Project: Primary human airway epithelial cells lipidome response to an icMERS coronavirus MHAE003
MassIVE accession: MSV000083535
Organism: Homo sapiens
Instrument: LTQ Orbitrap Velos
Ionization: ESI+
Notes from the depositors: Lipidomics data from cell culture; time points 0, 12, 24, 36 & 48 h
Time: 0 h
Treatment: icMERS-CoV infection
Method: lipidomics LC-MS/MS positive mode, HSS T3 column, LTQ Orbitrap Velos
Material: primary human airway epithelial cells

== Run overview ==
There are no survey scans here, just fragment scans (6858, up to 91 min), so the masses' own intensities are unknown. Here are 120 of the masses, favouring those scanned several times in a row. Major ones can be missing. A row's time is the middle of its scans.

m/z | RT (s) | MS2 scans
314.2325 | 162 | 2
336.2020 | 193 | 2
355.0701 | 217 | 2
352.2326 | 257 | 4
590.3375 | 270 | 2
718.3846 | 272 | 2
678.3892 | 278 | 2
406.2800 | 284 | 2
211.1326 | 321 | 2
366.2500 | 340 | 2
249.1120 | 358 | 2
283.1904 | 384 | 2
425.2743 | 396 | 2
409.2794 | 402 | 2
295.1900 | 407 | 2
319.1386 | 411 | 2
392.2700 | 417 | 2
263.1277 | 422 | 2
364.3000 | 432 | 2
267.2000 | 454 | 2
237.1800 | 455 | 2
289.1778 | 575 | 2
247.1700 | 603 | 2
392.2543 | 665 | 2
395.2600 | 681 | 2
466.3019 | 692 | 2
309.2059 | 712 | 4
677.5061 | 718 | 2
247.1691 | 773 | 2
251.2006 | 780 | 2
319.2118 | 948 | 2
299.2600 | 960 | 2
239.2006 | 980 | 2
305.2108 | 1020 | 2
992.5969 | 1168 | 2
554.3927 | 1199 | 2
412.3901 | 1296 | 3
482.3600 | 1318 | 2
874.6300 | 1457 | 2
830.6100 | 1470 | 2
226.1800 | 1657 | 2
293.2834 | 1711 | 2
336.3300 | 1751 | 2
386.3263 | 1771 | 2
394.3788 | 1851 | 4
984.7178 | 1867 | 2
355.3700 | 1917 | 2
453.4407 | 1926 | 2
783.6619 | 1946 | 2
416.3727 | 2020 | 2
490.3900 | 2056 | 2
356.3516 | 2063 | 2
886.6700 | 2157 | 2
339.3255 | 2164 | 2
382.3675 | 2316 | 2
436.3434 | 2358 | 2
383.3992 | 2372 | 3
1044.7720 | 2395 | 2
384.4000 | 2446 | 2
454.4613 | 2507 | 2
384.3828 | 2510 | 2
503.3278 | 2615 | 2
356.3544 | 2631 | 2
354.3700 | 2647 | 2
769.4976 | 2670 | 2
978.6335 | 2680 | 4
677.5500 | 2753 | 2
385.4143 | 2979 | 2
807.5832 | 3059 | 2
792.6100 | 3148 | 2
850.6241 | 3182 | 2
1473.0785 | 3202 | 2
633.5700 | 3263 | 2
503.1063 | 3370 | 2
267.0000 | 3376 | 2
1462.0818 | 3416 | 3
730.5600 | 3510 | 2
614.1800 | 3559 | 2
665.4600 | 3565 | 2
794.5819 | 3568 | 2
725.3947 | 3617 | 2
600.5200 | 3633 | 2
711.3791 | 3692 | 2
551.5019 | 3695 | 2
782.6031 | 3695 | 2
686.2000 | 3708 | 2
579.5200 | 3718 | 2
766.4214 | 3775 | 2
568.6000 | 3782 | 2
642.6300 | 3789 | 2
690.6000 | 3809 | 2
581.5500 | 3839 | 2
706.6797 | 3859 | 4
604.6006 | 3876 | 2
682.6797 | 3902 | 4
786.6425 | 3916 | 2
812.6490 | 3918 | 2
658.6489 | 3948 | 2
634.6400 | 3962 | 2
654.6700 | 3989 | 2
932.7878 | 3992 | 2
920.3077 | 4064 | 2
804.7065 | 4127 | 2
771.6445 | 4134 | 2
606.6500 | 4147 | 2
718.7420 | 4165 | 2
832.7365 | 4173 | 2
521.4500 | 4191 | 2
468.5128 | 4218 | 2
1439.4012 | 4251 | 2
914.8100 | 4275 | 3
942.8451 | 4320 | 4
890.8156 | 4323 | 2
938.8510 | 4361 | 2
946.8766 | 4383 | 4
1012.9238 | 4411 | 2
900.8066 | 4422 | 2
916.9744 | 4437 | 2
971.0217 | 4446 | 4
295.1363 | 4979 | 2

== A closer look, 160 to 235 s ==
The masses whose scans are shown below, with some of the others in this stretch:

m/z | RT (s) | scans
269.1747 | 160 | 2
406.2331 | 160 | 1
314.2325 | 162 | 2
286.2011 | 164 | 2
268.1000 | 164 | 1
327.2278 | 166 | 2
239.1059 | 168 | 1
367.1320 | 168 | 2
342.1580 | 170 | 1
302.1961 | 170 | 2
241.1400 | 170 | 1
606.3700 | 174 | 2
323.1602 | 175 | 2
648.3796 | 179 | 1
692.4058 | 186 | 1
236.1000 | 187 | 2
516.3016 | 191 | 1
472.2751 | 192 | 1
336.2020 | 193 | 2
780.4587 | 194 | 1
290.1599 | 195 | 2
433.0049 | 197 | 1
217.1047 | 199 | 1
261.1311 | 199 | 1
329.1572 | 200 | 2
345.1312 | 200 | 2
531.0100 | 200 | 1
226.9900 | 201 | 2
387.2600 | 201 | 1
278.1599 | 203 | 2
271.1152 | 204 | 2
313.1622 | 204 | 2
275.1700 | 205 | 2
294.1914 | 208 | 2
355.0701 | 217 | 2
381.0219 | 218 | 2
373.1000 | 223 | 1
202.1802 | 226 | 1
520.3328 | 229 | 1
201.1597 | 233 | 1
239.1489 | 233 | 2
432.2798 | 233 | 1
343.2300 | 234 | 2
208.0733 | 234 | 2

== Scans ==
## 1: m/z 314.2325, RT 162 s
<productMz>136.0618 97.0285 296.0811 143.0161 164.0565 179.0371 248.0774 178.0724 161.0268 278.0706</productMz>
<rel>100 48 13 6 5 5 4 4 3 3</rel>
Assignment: Tentative composition C17H32NO4+. This scan alone may not settle the call.

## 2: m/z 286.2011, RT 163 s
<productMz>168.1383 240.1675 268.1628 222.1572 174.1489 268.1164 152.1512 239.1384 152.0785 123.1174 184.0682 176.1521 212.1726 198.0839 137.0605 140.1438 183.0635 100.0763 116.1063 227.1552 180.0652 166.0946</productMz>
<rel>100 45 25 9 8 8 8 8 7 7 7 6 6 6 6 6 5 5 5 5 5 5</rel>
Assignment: Tentative composition C15H28NO4+. This scan alone may not settle the call.
Peak assignments: m/z 174.1489 C9H20NO2+ loss of C6H8O2; m/z 168.1383 C10H18NO+ loss of C5H10O3; m/z 140.1438 C9H18N+ loss of C6H10O4; m/z 137.0605 C8H9O2+; m/z 123.1174 C9H15+ loss of C6H13NO4; m/z 116.1063 C6H14NO+ loss of C9H14O3; m/z 100.0763 C5H10NO+ loss of C10H18O3

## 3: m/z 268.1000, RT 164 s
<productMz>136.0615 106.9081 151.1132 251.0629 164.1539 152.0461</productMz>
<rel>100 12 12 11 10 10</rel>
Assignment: Tentative composition C13H18NO3S+. This scan alone may not settle the call.

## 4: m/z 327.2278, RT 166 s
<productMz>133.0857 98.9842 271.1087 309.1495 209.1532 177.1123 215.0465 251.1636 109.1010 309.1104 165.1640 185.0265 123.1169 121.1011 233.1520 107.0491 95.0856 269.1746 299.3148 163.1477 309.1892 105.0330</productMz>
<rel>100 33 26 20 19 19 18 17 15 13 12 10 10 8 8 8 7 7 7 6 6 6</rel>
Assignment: By mass alone: 165.1640 C12H21+, 163.1477 C12H19+, 123.1169 C9H15+, 121.1011 C9H13+, 109.1010 C8H13+, 95.0856 C7H11+.

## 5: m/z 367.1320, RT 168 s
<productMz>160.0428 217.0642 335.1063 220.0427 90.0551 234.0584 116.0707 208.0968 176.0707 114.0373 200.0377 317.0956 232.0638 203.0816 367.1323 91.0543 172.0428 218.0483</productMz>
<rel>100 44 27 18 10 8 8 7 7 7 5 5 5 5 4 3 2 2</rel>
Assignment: [M+H]+ of C17H22N2O5S, probably COC(=O)C(NC(=O)Cc1ccccc1)C1NC(C(=O)O)C(C)(C)S1. Class: Carboxylic acids and derivatives.
Peak assignments: m/z 367.1323 precursor; m/z 335.1063 C16H19N2O4S+ loss of CH4O; m/z 317.0956 C16H17N2O3S+; m/z 234.0584 C12H12NO2S+ loss of C5H11NO3; m/z 232.0638 C9H14NO4S+ (*C(C(=O)OC)C1NC(C(=O)O)C(C)(C)S1); m/z 220.0427 C11H10NO2S+ loss of C6H13NO3; m/z 208.0968 C11H14NO3+ (*C(NC(=O)Cc1ccccc1)C(=O)OC); m/z 203.0816 C11H11N2O2+ loss of C6H12O3S; m/z 200.0377 C8H10NO3S+ loss of C9H13NO2; m/z 176.0707 C10H10NO2+ loss of C7H13NO3S; m/z 160.0428 C6H10NO2S+ (*C1NC(C(=O)O)C(C)(C)S1); m/z 116.0707 C5H10NO2+; m/z 114.0373 C5H8NS+; m/z 90.0551 C3H8NO2+
Chance of each structure for C17H22N2O5S [M+H]+: 72% COC(=O)C(NC(=O)Cc1ccccc1)C1NC(C(=O)O)C(C)(C)S1; 28% something else

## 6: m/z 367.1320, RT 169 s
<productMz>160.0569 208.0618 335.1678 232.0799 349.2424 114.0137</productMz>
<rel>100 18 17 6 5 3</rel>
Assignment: Composition C17H23N2O5S+; not identified further. This scan alone may not settle the call. Some main peaks are unassigned, so the spectrum may be mixed.

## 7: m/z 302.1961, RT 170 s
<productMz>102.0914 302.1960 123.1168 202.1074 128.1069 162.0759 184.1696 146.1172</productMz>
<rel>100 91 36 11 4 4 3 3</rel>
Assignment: [M+H]+ of C15H27NO5; a weak lead is CC1(C)CC(OC(=O)CCC(=O)O)CC(C)(C)N1CCO or something close to it.
Peak assignments: m/z 302.1960 precursor; m/z 202.1074 C9H16NO4+ loss of C6H12O; m/z 162.0759 C6H12NO4+ loss of C9H16O; m/z 128.1069 C7H14NO+ loss of C8H14O4; m/z 123.1168 C9H15+ loss of C6H13NO5; m/z 102.0914 C5H12NO+

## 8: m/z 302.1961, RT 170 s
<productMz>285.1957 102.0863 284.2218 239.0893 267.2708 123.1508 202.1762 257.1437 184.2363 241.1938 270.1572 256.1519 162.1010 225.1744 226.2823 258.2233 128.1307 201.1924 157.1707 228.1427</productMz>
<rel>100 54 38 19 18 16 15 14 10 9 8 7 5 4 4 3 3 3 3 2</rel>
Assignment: Composition C15H28NO5+; not identified further. This scan alone may not settle the call. Some main peaks are unassigned, so the spectrum may be mixed.

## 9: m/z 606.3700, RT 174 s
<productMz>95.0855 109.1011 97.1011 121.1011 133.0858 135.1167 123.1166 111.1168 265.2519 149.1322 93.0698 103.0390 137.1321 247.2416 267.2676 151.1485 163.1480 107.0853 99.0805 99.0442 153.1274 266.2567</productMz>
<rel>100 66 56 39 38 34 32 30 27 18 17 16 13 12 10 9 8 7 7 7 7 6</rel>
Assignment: By mass alone: 163.1480 C12H19+, 153.1274 C10H17O+, 151.1485 C11H19+, 149.1322 C11H17+, 137.1321 C10H17+, 135.1167 C10H15+, 123.1166 C9H15+, 121.1011 C9H13+, 111.1168 C8H15+, 109.1011 C8H13+, 107.0853 C8H11+, 103.0390 C4H7O3+, 99.0805 C6H11O+, 99.0442 C5H7O2+, 97.1011 C7H13+, 95.0855 C7H11+, 93.0698 C7H9+.

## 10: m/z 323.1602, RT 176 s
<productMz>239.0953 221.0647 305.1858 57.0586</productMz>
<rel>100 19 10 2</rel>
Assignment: Formula candidates: C16H23N2O5+ 0.16.

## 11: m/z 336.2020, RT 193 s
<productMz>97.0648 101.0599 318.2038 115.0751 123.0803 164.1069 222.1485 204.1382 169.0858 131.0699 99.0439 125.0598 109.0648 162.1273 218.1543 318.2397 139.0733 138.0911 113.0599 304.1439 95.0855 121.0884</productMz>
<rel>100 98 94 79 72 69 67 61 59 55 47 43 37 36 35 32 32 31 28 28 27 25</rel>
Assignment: Tentative composition C15H30NO7+. This ion alone may not settle the call.
Peak assignments: m/z 222.1485 C13H20NO2+; m/z 218.1543 C14H20NO+; m/z 204.1382 C13H18NO+; m/z 169.0858 C9H13O3+; m/z 164.1069 C10H14NO+; m/z 162.1273 C11H16N+; m/z 138.0911 C8H12NO+; m/z 131.0699 C6H11O3+; m/z 125.0598 C7H9O2+; m/z 123.0803 C8H11O+; m/z 121.0884 C8H11N+•; m/z 115.0751 C6H11O2+; m/z 113.0599 C6H9O2+; m/z 109.0648 C7H9O+; m/z 101.0599 C5H9O2+; m/z 99.0439 C5H7O2+; m/z 97.0648 C6H9O+; m/z 95.0855 C7H11+

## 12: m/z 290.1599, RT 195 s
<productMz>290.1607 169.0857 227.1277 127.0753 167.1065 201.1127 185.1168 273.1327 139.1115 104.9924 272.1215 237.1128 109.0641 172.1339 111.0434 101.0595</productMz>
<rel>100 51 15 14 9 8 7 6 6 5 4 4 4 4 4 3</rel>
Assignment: Likely formula C13H20O6 ([M+NH4]+, ion C13H24NO6+).
Peak assignments: m/z 290.1607 precursor; m/z 273.1327 C13H21O6+ loss of NH3; m/z 237.1128 C13H17O4+ loss of 2 H2O + NH3; m/z 227.1277 C12H19O4+ loss of CH5NO2; m/z 201.1127 C10H17O4+ loss of C3H7NO2; m/z 185.1168 C10H17O3+ loss of C3H7NO3; m/z 172.1339 C9H18NO2+ loss of C4H6O4; m/z 169.0857 C9H13O3+ loss of C4H11NO3; m/z 167.1065 C10H15O2+ loss of C3H9NO4; m/z 139.1115 C9H15O+ loss of C4H9NO5; m/z 127.0753 C7H11O2+ loss of C6H13NO4; m/z 111.0434 C6H7O2+ loss of C7H17NO4; m/z 109.0641 C7H9O+ loss of C6H15NO5; m/z 101.0595 C5H9O2+ loss of C8H15NO4
Chance of each structure for C13H20O6 [M+NH4]+: 5% 6,8-dioxotridecanedioic acid, O=C(O)CCCCC(=O)CC(=O)CCCCC(=O)O; 3% CCC1CC(=O)OC(C)CC(=O)OC(C)CC(=O)O1; 3% CC(C)(CC(=O)CC(=O)CC(C)(C)C(=O)O)C(=O)O (in silico); 89% something else

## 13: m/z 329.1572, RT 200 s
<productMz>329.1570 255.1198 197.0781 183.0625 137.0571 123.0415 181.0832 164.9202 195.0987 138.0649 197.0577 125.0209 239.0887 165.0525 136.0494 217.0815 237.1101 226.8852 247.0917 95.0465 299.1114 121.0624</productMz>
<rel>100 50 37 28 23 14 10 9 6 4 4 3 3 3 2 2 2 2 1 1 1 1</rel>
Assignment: Tentative composition C14H26NaO7+. This scan alone may not settle the call.
Peak assignments: m/z 329.1570 precursor; m/z 255.1198 C11H20NaO5+ loss of C3H6O2; m/z 239.0887 C10H16NaO5+ loss of C4H10O2; m/z 197.0781 C8H14NaO4+ loss of C6H12O3; m/z 195.0987 C9H16NaO3+ loss of C5H10O4; m/z 183.0625 C7H12NaO4+ loss of C7H14O3; m/z 181.0832 C8H14NaO3+ loss of C6H12O4; m/z 165.0525 C7H10NaO3+ loss of C7H16O4; m/z 137.0571 C6H10NaO2+ loss of C8H16O5; m/z 125.0209 C4H6NaO3+; m/z 123.0415 C5H8NaO2+

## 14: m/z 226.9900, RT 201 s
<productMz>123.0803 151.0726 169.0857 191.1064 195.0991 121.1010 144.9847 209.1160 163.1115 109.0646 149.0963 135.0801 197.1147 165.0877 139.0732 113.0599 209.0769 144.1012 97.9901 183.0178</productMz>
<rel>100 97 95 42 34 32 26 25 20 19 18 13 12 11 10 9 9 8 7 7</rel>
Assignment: Unassigned.

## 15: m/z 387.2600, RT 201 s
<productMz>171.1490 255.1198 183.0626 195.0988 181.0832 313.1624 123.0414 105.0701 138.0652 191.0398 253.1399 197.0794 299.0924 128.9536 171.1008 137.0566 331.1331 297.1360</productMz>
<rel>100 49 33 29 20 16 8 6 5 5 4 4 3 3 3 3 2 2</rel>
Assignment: By mass alone: 138.0652 C6H8N3O+, 105.0701 C8H9+.

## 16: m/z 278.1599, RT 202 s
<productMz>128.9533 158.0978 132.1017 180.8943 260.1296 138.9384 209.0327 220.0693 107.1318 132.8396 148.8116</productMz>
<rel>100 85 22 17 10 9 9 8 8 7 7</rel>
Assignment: Tentative composition C12H24NO6+. This ion alone may not settle the call.

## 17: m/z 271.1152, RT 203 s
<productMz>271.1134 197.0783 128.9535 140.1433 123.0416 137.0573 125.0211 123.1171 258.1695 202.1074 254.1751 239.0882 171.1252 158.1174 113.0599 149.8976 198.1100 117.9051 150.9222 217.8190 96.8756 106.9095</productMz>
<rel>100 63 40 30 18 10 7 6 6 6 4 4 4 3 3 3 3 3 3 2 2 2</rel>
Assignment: Unassigned.

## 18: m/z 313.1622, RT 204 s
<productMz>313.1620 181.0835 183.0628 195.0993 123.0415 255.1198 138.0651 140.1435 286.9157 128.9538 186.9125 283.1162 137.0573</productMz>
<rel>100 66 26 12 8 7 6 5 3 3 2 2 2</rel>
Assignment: Likely formula C14H26O6 ([M+Na]+, ion C14H26NaO6+).
Peak assignments: m/z 313.1620 precursor; m/z 255.1198 C11H20NaO5+ loss of C3H6O; m/z 195.0993 C9H16NaO3+ loss of C5H10O3; m/z 183.0628 C7H12NaO4+ loss of C7H14O2; m/z 181.0835 C8H14NaO3+ loss of C6H12O3; m/z 123.0415 C5H8NaO2+ loss of C9H18O4

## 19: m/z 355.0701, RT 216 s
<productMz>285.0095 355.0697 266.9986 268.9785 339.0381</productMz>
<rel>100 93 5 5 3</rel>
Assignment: Reads as siloxane background ion.

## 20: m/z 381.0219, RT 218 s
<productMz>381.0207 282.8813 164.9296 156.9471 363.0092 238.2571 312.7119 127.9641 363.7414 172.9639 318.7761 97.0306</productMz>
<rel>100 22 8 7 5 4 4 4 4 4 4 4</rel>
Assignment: Reads as inorganic or metal-containing ion.

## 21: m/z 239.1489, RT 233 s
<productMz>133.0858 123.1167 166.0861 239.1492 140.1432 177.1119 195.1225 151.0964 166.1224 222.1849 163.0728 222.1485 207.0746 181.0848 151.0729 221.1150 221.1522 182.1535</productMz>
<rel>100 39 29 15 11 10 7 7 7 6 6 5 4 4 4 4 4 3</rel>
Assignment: [M+H]+ of C10H22O6, probably pentaethylene glycol, OCCOCCOCCOCCOCCO. Class: Organooxygen compounds.
Peak assignments: m/z 239.1492 precursor; m/z 195.1225 C8H19O5+ loss of C2H4O; m/z 177.1119 C8H17O4+ (*CCOCCOCCOCCO); m/z 151.0964 C6H15O4+ (*OCCOCCOCCO); m/z 133.0858 C6H13O3+ (*CCOCCOCCO); m/z 123.1167 C9H15+
Chance of each structure for C10H22O6 [M+H]+: 76% pentaethylene glycol, OCCOCCOCCOCCOCCO; 24% something else

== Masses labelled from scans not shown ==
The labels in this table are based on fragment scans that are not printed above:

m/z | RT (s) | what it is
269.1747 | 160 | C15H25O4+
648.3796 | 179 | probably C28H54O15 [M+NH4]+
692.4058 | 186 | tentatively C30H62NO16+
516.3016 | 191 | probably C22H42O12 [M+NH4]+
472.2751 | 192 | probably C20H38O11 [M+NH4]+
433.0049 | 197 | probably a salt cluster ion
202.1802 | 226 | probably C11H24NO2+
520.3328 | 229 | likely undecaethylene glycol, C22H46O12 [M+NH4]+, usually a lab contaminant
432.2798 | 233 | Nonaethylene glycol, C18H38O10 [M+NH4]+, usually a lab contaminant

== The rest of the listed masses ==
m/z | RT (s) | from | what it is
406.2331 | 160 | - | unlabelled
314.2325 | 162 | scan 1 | tentatively C17H32NO4+
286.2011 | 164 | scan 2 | tentatively C15H28NO4+
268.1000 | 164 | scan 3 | tentatively C13H18NO3S+
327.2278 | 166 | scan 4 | unlabelled
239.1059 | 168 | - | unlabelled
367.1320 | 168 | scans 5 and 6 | likely COC(=O)C(NC(=O)Cc1ccccc1)C1NC(C(=O)O)C(C)(C)S1, C17H22N2O5S [M+H]+
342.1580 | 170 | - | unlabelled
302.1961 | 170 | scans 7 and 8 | tentatively CC1(C)CC(OC(=O)CCC(=O)O)CC(C)(C)N1CCO or an isomer, C15H27NO5 [M+H]+, usually a lab contaminant
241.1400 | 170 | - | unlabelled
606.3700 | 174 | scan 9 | unlabelled
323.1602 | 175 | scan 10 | unlabelled
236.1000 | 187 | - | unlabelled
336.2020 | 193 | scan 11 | tentatively C15H30NO7+
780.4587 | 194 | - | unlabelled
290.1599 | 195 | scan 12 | probably C13H20O6 [M+NH4]+
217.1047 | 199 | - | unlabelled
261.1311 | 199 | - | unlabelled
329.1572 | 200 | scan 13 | tentatively C14H26NaO7+
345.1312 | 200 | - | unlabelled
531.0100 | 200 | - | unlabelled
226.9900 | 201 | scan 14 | unlabelled
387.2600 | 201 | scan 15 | unlabelled
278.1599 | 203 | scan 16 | tentatively C12H24NO6+
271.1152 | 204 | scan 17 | unlabelled
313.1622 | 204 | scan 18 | probably C14H26O6 [M+Na]+
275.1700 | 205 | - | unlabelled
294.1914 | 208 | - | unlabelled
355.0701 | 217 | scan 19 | probably a siloxane background ion
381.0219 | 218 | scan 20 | probably an inorganic or metal-containing ion
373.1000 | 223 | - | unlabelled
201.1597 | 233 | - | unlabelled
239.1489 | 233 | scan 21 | likely pentaethylene glycol, C10H22O6 [M+H]+, usually a lab contaminant
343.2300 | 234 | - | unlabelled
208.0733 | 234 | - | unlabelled